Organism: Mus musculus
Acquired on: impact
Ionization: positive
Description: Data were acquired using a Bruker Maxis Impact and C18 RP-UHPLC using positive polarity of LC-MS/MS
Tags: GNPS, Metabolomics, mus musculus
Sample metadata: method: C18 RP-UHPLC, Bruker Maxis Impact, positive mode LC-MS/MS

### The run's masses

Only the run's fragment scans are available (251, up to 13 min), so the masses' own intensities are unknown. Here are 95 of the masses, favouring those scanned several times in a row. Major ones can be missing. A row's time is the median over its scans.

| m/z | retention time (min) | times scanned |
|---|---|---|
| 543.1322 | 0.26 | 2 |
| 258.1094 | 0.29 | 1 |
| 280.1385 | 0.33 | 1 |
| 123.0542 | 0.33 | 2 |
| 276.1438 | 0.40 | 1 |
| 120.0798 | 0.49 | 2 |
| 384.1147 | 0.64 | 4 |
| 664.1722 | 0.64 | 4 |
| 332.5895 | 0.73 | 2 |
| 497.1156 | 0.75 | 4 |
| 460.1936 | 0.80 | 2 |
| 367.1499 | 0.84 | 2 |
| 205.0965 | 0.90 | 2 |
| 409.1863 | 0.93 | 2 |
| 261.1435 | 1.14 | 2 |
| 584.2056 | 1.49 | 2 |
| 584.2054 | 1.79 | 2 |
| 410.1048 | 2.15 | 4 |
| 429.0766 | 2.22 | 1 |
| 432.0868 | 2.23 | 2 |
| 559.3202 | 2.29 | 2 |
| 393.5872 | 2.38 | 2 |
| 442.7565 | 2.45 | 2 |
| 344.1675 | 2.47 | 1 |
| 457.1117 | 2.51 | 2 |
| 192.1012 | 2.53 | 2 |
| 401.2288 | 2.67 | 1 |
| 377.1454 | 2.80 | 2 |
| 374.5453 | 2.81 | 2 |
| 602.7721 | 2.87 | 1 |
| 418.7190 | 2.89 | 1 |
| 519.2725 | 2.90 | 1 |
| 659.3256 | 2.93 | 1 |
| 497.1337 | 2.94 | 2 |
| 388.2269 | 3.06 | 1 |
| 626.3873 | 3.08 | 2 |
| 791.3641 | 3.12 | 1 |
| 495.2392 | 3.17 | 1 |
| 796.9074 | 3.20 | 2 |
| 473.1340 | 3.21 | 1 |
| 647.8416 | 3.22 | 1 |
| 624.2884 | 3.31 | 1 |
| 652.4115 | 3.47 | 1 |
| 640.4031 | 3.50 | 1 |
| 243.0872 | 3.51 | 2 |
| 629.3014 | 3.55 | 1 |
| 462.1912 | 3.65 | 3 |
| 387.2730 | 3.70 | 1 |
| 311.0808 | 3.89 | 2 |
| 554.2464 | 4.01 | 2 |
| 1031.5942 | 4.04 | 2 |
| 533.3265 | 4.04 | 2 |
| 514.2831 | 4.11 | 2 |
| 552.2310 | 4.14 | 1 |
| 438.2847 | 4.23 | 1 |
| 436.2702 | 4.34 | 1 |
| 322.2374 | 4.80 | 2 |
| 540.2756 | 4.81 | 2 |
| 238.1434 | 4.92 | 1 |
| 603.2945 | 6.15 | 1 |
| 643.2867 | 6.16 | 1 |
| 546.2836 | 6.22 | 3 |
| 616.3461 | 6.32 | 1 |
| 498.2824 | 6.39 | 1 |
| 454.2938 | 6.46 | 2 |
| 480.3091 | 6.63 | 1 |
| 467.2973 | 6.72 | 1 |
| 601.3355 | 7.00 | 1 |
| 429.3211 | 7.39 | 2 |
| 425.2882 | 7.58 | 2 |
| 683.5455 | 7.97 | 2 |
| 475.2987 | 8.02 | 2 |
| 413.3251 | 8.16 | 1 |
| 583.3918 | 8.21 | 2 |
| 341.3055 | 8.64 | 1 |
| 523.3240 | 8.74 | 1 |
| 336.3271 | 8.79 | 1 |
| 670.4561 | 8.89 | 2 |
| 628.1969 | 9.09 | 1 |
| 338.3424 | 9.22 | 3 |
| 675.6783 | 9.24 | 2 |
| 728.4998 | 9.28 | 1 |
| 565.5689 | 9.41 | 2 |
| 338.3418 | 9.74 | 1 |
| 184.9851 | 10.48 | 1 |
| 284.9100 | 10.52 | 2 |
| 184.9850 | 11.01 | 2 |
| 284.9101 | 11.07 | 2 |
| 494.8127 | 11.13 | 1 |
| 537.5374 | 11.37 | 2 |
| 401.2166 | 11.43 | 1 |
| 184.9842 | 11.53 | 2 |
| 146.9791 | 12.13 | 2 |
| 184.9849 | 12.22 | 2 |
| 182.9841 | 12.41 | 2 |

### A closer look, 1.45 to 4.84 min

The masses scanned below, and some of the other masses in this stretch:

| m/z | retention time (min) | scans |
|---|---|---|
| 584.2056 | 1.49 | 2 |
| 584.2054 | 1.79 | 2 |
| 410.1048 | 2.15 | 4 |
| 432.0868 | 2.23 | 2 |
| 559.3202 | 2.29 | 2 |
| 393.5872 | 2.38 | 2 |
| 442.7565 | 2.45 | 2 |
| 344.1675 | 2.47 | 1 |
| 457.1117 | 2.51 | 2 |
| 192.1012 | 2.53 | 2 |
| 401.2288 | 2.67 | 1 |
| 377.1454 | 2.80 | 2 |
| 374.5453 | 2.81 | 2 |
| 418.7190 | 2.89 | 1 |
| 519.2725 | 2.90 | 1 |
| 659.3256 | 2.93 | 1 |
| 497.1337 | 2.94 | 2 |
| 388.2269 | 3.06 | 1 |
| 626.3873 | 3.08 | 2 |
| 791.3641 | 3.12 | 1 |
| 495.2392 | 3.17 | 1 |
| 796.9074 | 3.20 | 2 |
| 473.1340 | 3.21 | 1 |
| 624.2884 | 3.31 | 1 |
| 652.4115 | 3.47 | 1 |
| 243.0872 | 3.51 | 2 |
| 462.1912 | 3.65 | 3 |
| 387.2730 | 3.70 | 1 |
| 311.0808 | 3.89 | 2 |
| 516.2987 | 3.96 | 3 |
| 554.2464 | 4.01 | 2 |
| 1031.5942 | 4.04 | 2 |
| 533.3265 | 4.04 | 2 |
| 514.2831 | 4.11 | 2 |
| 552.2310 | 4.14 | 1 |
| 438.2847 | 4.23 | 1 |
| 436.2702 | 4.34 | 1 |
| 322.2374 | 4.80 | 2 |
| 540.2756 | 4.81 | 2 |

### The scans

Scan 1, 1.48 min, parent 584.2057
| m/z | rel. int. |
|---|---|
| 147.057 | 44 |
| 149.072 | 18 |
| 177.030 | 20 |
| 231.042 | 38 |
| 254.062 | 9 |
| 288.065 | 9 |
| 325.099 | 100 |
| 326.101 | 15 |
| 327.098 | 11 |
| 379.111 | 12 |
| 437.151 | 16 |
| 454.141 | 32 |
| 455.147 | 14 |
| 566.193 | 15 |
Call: Ion formula probably C21H38N5O10S2+. (p = 0.52).
Fragment ions: 147.057: C5H11N2OS+; 566.193: C21H36N5O9S2+ (H2O lost)

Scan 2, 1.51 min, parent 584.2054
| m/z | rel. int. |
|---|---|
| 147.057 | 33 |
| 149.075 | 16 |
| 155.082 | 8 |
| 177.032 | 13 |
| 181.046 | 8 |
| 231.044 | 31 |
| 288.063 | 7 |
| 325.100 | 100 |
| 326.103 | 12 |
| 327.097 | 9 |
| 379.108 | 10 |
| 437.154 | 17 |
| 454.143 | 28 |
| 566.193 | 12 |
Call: Ion formula probably C21H38N5O10S2+. (p = 0.52).
Fragment ions: 181.046: C5H13N2OS2+; 566.193: C21H36N5O9S2+ (H2O lost)

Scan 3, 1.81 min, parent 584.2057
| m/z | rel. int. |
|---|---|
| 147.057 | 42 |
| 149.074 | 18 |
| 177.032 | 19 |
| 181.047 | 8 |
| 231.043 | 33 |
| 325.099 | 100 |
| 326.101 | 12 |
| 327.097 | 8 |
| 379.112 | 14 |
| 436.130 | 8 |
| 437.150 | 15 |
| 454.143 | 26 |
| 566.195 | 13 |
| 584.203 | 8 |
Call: Ion formula probably C21H38N5O10S2+. (p = 0.52).
Fragment ions: 147.057: C5H11N2OS+; 149.074: C5H13N2OS+; 181.047: C5H13N2OS2+; 566.195: C21H36N5O9S2+ (H2O lost); 584.203: precursor

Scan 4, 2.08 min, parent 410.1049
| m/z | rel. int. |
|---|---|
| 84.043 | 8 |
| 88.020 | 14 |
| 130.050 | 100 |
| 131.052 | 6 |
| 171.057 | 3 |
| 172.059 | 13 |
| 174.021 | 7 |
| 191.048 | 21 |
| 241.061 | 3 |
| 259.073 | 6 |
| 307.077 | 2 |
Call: Ion formula probably C14H24N3O7S2+. (p = 0.77).
Fragment ions: 84.043: C4H6NO+; 88.020: C3H6NS+; 130.050: C5H8NO3+; 172.059: C7H10NO4+; 174.021: C6H8NO3S+; 259.073: C10H15N2O4S+ (C4H9NO3S lost)
Structure candidates for C14H23N3O7S2 [M+H]+, most likely first: 12% CSCSCC(NC(=O)CCC(NC(C)=O)C(=O)O)C(=O)NCC(=O)O (in silico); 88% something else

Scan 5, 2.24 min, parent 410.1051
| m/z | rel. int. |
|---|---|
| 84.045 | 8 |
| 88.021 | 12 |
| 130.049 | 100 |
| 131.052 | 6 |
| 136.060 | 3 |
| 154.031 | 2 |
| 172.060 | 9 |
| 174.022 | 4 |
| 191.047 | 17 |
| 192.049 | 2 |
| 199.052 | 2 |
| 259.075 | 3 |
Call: Ion formula probably C14H24N3O7S2+. (p = 0.77). Class: Carboxylic acids and derivatives.
Fragment ions: 84.045: C4H6NO+; 88.021: C3H6NS+; 130.049: C5H8NO3+; 172.060: C7H10NO4+; 174.022: C6H8NO3S+
Structure candidates for C14H23N3O7S2 [M+H]+, most likely first: 12% CSCSCC(NC(=O)CCC(NC(C)=O)C(=O)O)C(=O)NCC(=O)O (in silico); 88% something else

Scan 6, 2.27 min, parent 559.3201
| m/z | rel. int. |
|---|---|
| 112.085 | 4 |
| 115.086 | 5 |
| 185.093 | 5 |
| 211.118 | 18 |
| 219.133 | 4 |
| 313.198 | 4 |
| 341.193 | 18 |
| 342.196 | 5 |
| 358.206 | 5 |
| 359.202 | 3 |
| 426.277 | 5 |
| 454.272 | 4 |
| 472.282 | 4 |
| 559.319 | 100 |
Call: C23H43N8O8+; most likely C23H42N8O8 as [M+H]+. No structure assigned. (p = 0.74).
Fragment ions: 112.085: C5H10N3+; 115.086: C5H11N2O+; 358.206: C15H28N5O5+; 472.282: C20H38N7O6+ (C3H5NO2 lost); 559.319: precursor

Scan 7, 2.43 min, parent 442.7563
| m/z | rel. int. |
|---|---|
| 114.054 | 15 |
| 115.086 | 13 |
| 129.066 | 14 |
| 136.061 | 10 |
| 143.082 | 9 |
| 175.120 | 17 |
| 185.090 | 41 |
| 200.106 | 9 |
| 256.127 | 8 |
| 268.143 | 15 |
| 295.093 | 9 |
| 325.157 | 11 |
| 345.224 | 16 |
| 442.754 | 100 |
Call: Small ions: 115.086 C5H11N2O+, 114.054 C5H8NO2+. No formula scored well. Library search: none.

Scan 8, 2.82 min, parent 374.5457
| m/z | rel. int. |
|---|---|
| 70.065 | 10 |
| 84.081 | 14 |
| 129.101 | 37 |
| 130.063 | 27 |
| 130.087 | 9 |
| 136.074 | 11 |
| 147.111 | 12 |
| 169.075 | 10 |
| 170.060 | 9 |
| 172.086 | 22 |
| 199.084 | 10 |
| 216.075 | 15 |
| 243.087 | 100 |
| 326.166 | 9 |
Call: Small ions: 147.111 C6H15N2O2+, 84.081 C5H10N+, 70.065 C4H8N+. No formula scored well. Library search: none.

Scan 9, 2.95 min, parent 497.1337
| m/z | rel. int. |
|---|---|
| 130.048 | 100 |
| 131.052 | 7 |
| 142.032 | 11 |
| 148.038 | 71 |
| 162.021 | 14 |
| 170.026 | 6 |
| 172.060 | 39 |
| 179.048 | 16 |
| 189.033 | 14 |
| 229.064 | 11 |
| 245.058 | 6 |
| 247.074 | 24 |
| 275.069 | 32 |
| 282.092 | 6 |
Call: C20H25N4O9S+; most likely C20H24N4O9S as [M+H]+. No structure assigned. (p = 0.81). Class: Carboxylic acids and derivatives.
Fragment ions: 130.048: C5H8NO3+; 142.032: C6H8NOS+; 148.038: C8H6NO2+; 162.021: C5H8NO3S+; 170.026: C7H8NO2S+; 172.060: C7H10NO4+
Structure candidates for C20H24N4O9S [M+H]+, most likely first: 10% CC(=O)NC(CCC(=O)NC(CSC(=O)c1ccccc1NC=O)C(=O)NCC(=O)O)C(=O)O (in silico); 90% something else

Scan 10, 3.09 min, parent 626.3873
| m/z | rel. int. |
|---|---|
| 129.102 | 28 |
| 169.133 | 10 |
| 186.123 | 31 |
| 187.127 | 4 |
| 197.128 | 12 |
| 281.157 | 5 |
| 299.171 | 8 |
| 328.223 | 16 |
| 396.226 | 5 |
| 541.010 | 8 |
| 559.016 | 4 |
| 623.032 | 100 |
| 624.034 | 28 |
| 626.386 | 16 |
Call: C29H52N7O8+; most likely C29H51N7O8 as [M+H]+. No structure assigned. Much of the strong signal is not assigned to this ion.

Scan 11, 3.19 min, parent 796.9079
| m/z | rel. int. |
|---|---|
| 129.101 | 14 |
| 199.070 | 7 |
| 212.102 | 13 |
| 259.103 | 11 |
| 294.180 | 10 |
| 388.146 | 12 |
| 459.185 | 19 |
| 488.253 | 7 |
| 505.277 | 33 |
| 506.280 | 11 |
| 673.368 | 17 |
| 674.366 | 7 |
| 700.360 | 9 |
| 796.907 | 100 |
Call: No formula scored well. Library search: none.

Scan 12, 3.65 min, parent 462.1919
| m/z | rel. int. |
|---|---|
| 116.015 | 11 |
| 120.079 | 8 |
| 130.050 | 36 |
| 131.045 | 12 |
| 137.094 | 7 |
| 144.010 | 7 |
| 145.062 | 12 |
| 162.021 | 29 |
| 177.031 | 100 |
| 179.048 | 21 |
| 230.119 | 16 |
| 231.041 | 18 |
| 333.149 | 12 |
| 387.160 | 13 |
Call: C19H32N3O8S+; most likely C19H31N3O8S as [M+H]+. No structure assigned. (p = 0.85). Class: Carboxylic acids and derivatives.
Fragment ions: 116.015: C4H6NOS+; 120.079: C8H10N+; 130.050: C5H8NO3+; 131.045: C4H7N2O3+; 144.010: C5H6NO2S+; 162.021: C5H8NO3S+; 230.119: C11H20NO2S+; 387.160: C17H27N2O6S+ (C2H5NO2 lost)
Structure candidates for C19H31N3O8S [M+H]+, most likely first: 15% CCCCCC1OC(=O)CC1SCC(NC(=O)CCC(N)C(=O)O)C(=O)NCC(=O)O (in silico); 85% something else

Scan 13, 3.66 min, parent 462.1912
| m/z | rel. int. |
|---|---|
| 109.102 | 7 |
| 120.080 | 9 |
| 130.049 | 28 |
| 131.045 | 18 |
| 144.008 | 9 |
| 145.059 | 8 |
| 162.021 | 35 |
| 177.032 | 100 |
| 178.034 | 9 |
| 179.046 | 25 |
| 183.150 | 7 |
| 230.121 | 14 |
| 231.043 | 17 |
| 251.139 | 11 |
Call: C19H32N3O8S+; most likely C19H31N3O8S as [M+H]+. No structure assigned. (p = 0.86).
Fragment ions: 109.102: C8H13+; 120.080: C8H10N+; 130.049: C5H8NO3+; 131.045: C4H7N2O3+; 145.059: C5H9N2O3+; 162.021: C5H8NO3S+; 179.046: C5H11N2O3S+; 230.121: C11H20NO2S+
Structure candidates for C19H31N3O8S [M+H]+, most likely first: 15% CCCCCC1OC(=O)CC1SCC(NC(=O)CCC(N)C(=O)O)C(=O)NCC(=O)O (in silico); 85% something else

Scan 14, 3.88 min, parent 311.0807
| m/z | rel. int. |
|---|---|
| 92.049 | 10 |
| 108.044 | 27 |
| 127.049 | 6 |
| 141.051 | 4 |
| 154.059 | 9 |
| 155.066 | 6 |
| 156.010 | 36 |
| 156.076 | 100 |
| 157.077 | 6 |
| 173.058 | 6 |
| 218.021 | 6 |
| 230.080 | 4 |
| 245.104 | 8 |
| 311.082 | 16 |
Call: Likely Sulfadimethoxine, COc1cc(NS(=O)(=O)c2ccc(N)cc2)nc(OC)n1 (C12H14N4O4S, [M+H]+). (p = 0.79). Class: Benzene and substituted derivatives.
Fragment ions: 92.049: C6H6N+ (*c1ccc(N)cc1); 108.044: C6H6NO+; 127.049: C5H7N2O2+ (C7H8N2O2S lost); 154.059: C6H8N3O2+ (*Nc1cc(OC)nc(OC)n1); 156.010: C6H6NO2S+ (*S(=O)(=O)c1ccc(N)cc1); 156.076: C6H10N3O2+ (*Nc1cc(OC)nc(OC)n1); 218.021: C6H8N3O4S+ (*S(=O)(=O)Nc1cc(OC)nc(OC)n1); 245.104: C12H13N4O2+ (H2O2S lost); 311.082: precursor
Structure candidates for C12H14N4O4S [M+H]+, most likely first: 79% Sulfadimethoxine, COc1cc(NS(=O)(=O)c2ccc(N)cc2)nc(OC)n1; 9% sulphamoprine, COc1cc(OC)nc(NS(=O)(=O)c2ccc(N)cc2)n1; 5% Sulfadoxine, COc1ncnc(NS(=O)(=O)c2ccc(N)cc2)c1OC; 7% something else

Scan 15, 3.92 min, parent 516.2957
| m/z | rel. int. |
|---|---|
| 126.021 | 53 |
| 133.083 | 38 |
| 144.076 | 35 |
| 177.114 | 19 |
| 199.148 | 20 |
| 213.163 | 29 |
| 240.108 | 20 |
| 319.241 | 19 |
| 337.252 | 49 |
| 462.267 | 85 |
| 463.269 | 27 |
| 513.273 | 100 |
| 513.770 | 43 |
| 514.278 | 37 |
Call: Ion formula probably C26H46NO7S+. (p = 0.90). Class: Steroids and steroid derivatives. This scan alone may not settle the call.
Fragment ions: 126.021: C2H8NO3S+; 199.148: C15H19+; 213.163: C16H21+; 240.108: C8H18NO7+; 462.267: C26H40NO4S+ (3 H2O lost)

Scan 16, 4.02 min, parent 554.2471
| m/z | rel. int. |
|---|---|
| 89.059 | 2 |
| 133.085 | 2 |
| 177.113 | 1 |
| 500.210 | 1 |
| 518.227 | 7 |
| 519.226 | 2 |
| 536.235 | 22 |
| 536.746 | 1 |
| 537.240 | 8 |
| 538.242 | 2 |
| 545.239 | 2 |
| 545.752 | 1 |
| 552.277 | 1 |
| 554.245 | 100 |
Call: Neutral losses: H2O to 536.235. Small ions: 89.059 C4H9O2+. Formula candidates: C27H37N3NaO8+ 0.40; C27H35F3N3O6+ 0.11. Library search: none.

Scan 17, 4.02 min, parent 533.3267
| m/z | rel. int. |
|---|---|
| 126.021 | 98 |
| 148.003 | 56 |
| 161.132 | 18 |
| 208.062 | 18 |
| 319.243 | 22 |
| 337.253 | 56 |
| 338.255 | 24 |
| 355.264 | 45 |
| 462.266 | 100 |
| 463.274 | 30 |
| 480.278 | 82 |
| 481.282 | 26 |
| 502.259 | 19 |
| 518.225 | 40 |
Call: [M+NH4]+ of C26H45NO7S; probably taurohyocholic acid, CC(CCC(=O)NCCS(=O)(=O)O)C1CCC2C3C(O)C(O)C4CC(O)CCC4(C)C3CCC12C or a near isomer. (p = 0.80). Class: Steroids and steroid derivatives.
Fragment ions: 126.021: C2H8NO3S+; 161.132: C12H17+; 208.062: C7H14NO4S+; 462.266: C26H40NO4S+; 480.278: C26H42NO5S+ (2 H2O + NH3 lost)
Structure candidates for C26H45NO7S [M+NH4]+, most likely first: 18% taurohyocholic acid, CC(CCC(=O)NCCS(=O)(=O)O)C1CCC2C3C(O)C(O)C4CC(O)CCC4(C)C3CCC12C; 6% CC(CCC(=O)NCCS(=O)(=O)O)C1CCC2C3(O)CCC4CC(O)CCC4(C)C3CC(O)C12C; 76% something else

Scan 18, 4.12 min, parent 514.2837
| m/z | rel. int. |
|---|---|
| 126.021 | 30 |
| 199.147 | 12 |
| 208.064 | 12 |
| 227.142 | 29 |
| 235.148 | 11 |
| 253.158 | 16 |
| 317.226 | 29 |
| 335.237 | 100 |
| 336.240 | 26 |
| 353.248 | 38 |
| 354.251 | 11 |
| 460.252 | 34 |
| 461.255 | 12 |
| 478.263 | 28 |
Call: Likely 7-oxo-taurodeoxycholate, CC(CCC(=O)NCCS(=O)(=O)O)C1CCC2C3C(=O)CC4CC(O)CCC4(C)C3CC(O)C12C (C26H43NO7S, [M+H]+). (p = 0.70). Class: Steroids and steroid derivatives.
Fragment ions: 126.021: C2H8NO3S+; 199.147: C15H19+; 208.064: C7H14NO4S+ (*C(C)CCC(=O)NCCS(=O)(=O)O); 227.142: C16H19O+; 235.148: C18H19+; 253.158: C18H21O+; 460.252: C26H38NO4S+ (3 H2O lost); 478.263: C26H40NO5S+ (2 H2O lost)
Structure candidates for C26H43NO7S [M+H]+, most likely first: 70% 7-oxo-taurodeoxycholate, CC(CCC(=O)NCCS(=O)(=O)O)C1CCC2C3C(=O)CC4CC(O)CCC4(C)C3CC(O)C12C; 30% something else

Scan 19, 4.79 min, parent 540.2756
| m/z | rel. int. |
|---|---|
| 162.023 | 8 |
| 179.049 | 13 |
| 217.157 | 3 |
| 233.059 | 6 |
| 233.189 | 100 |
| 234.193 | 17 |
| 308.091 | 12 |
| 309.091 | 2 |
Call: C26H42N3O7S+; most likely C26H41N3O7S as [M+H]+. No structure assigned. (p = 0.70).
Fragment ions: 233.189: C16H25O+

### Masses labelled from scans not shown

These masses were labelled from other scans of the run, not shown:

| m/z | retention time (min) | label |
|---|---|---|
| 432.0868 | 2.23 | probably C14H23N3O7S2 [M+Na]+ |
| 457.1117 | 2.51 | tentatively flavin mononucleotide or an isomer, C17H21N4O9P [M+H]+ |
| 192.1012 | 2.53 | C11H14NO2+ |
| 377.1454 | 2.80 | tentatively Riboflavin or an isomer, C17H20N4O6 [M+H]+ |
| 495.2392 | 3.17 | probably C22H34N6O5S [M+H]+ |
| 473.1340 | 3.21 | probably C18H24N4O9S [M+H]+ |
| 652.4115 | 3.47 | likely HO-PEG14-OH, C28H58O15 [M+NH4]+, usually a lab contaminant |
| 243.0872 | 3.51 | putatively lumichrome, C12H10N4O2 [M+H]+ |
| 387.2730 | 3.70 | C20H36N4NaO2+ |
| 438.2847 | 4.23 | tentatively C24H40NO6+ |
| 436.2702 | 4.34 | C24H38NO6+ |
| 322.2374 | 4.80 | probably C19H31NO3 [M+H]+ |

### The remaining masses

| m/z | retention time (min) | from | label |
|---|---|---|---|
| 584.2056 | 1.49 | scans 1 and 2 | tentatively C21H38N5O10S2+ |
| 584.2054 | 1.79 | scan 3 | tentatively C21H38N5O10S2+ |
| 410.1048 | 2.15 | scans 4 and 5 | tentatively C14H24N3O7S2+ |
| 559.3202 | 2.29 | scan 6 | probably C23H42N8O8 [M+H]+ |
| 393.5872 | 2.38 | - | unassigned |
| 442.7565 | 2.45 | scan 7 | unassigned |
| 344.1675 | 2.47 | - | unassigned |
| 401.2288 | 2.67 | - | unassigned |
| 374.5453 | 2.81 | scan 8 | unassigned |
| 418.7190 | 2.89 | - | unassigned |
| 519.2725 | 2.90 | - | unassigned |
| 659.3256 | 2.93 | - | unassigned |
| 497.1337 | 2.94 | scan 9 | probably C20H24N4O9S [M+H]+ |
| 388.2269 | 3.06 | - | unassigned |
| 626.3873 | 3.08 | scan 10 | probably C29H51N7O8 [M+H]+ (the spectrum may be mixed) |
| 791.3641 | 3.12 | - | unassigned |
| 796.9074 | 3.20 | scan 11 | unassigned |
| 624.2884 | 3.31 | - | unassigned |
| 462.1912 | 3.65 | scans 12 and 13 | probably C19H31N3O8S [M+H]+ |
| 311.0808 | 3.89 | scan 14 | likely Sulfadimethoxine, C12H14N4O4S [M+H]+, often an added standard |
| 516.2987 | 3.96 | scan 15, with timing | probably [M+H]+ of the molecule that gives 533.3265 (likely taurohyocholic acid or an isomer) |
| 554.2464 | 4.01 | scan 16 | unassigned |
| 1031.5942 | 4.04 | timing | probably [2M+H]+ of the molecule that gives 533.3265 (likely taurohyocholic acid or an isomer) |
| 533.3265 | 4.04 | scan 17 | likely taurohyocholic acid or an isomer, C26H45NO7S [M+NH4]+ |
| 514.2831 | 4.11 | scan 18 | likely 7-oxo-taurodeoxycholate, C26H43NO7S [M+H]+ |
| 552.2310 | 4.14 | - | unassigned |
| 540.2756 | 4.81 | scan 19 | probably C26H41N3O7S [M+H]+ |

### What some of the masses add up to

- At 4.04 min, 3 masses probably come from one molecule, likely taurohyocholic acid or an isomer (C26H45NO7S): 533.3265 [M+NH4]+, 516.2987 [M+H]+ and 1031.5942 [2M+H]+.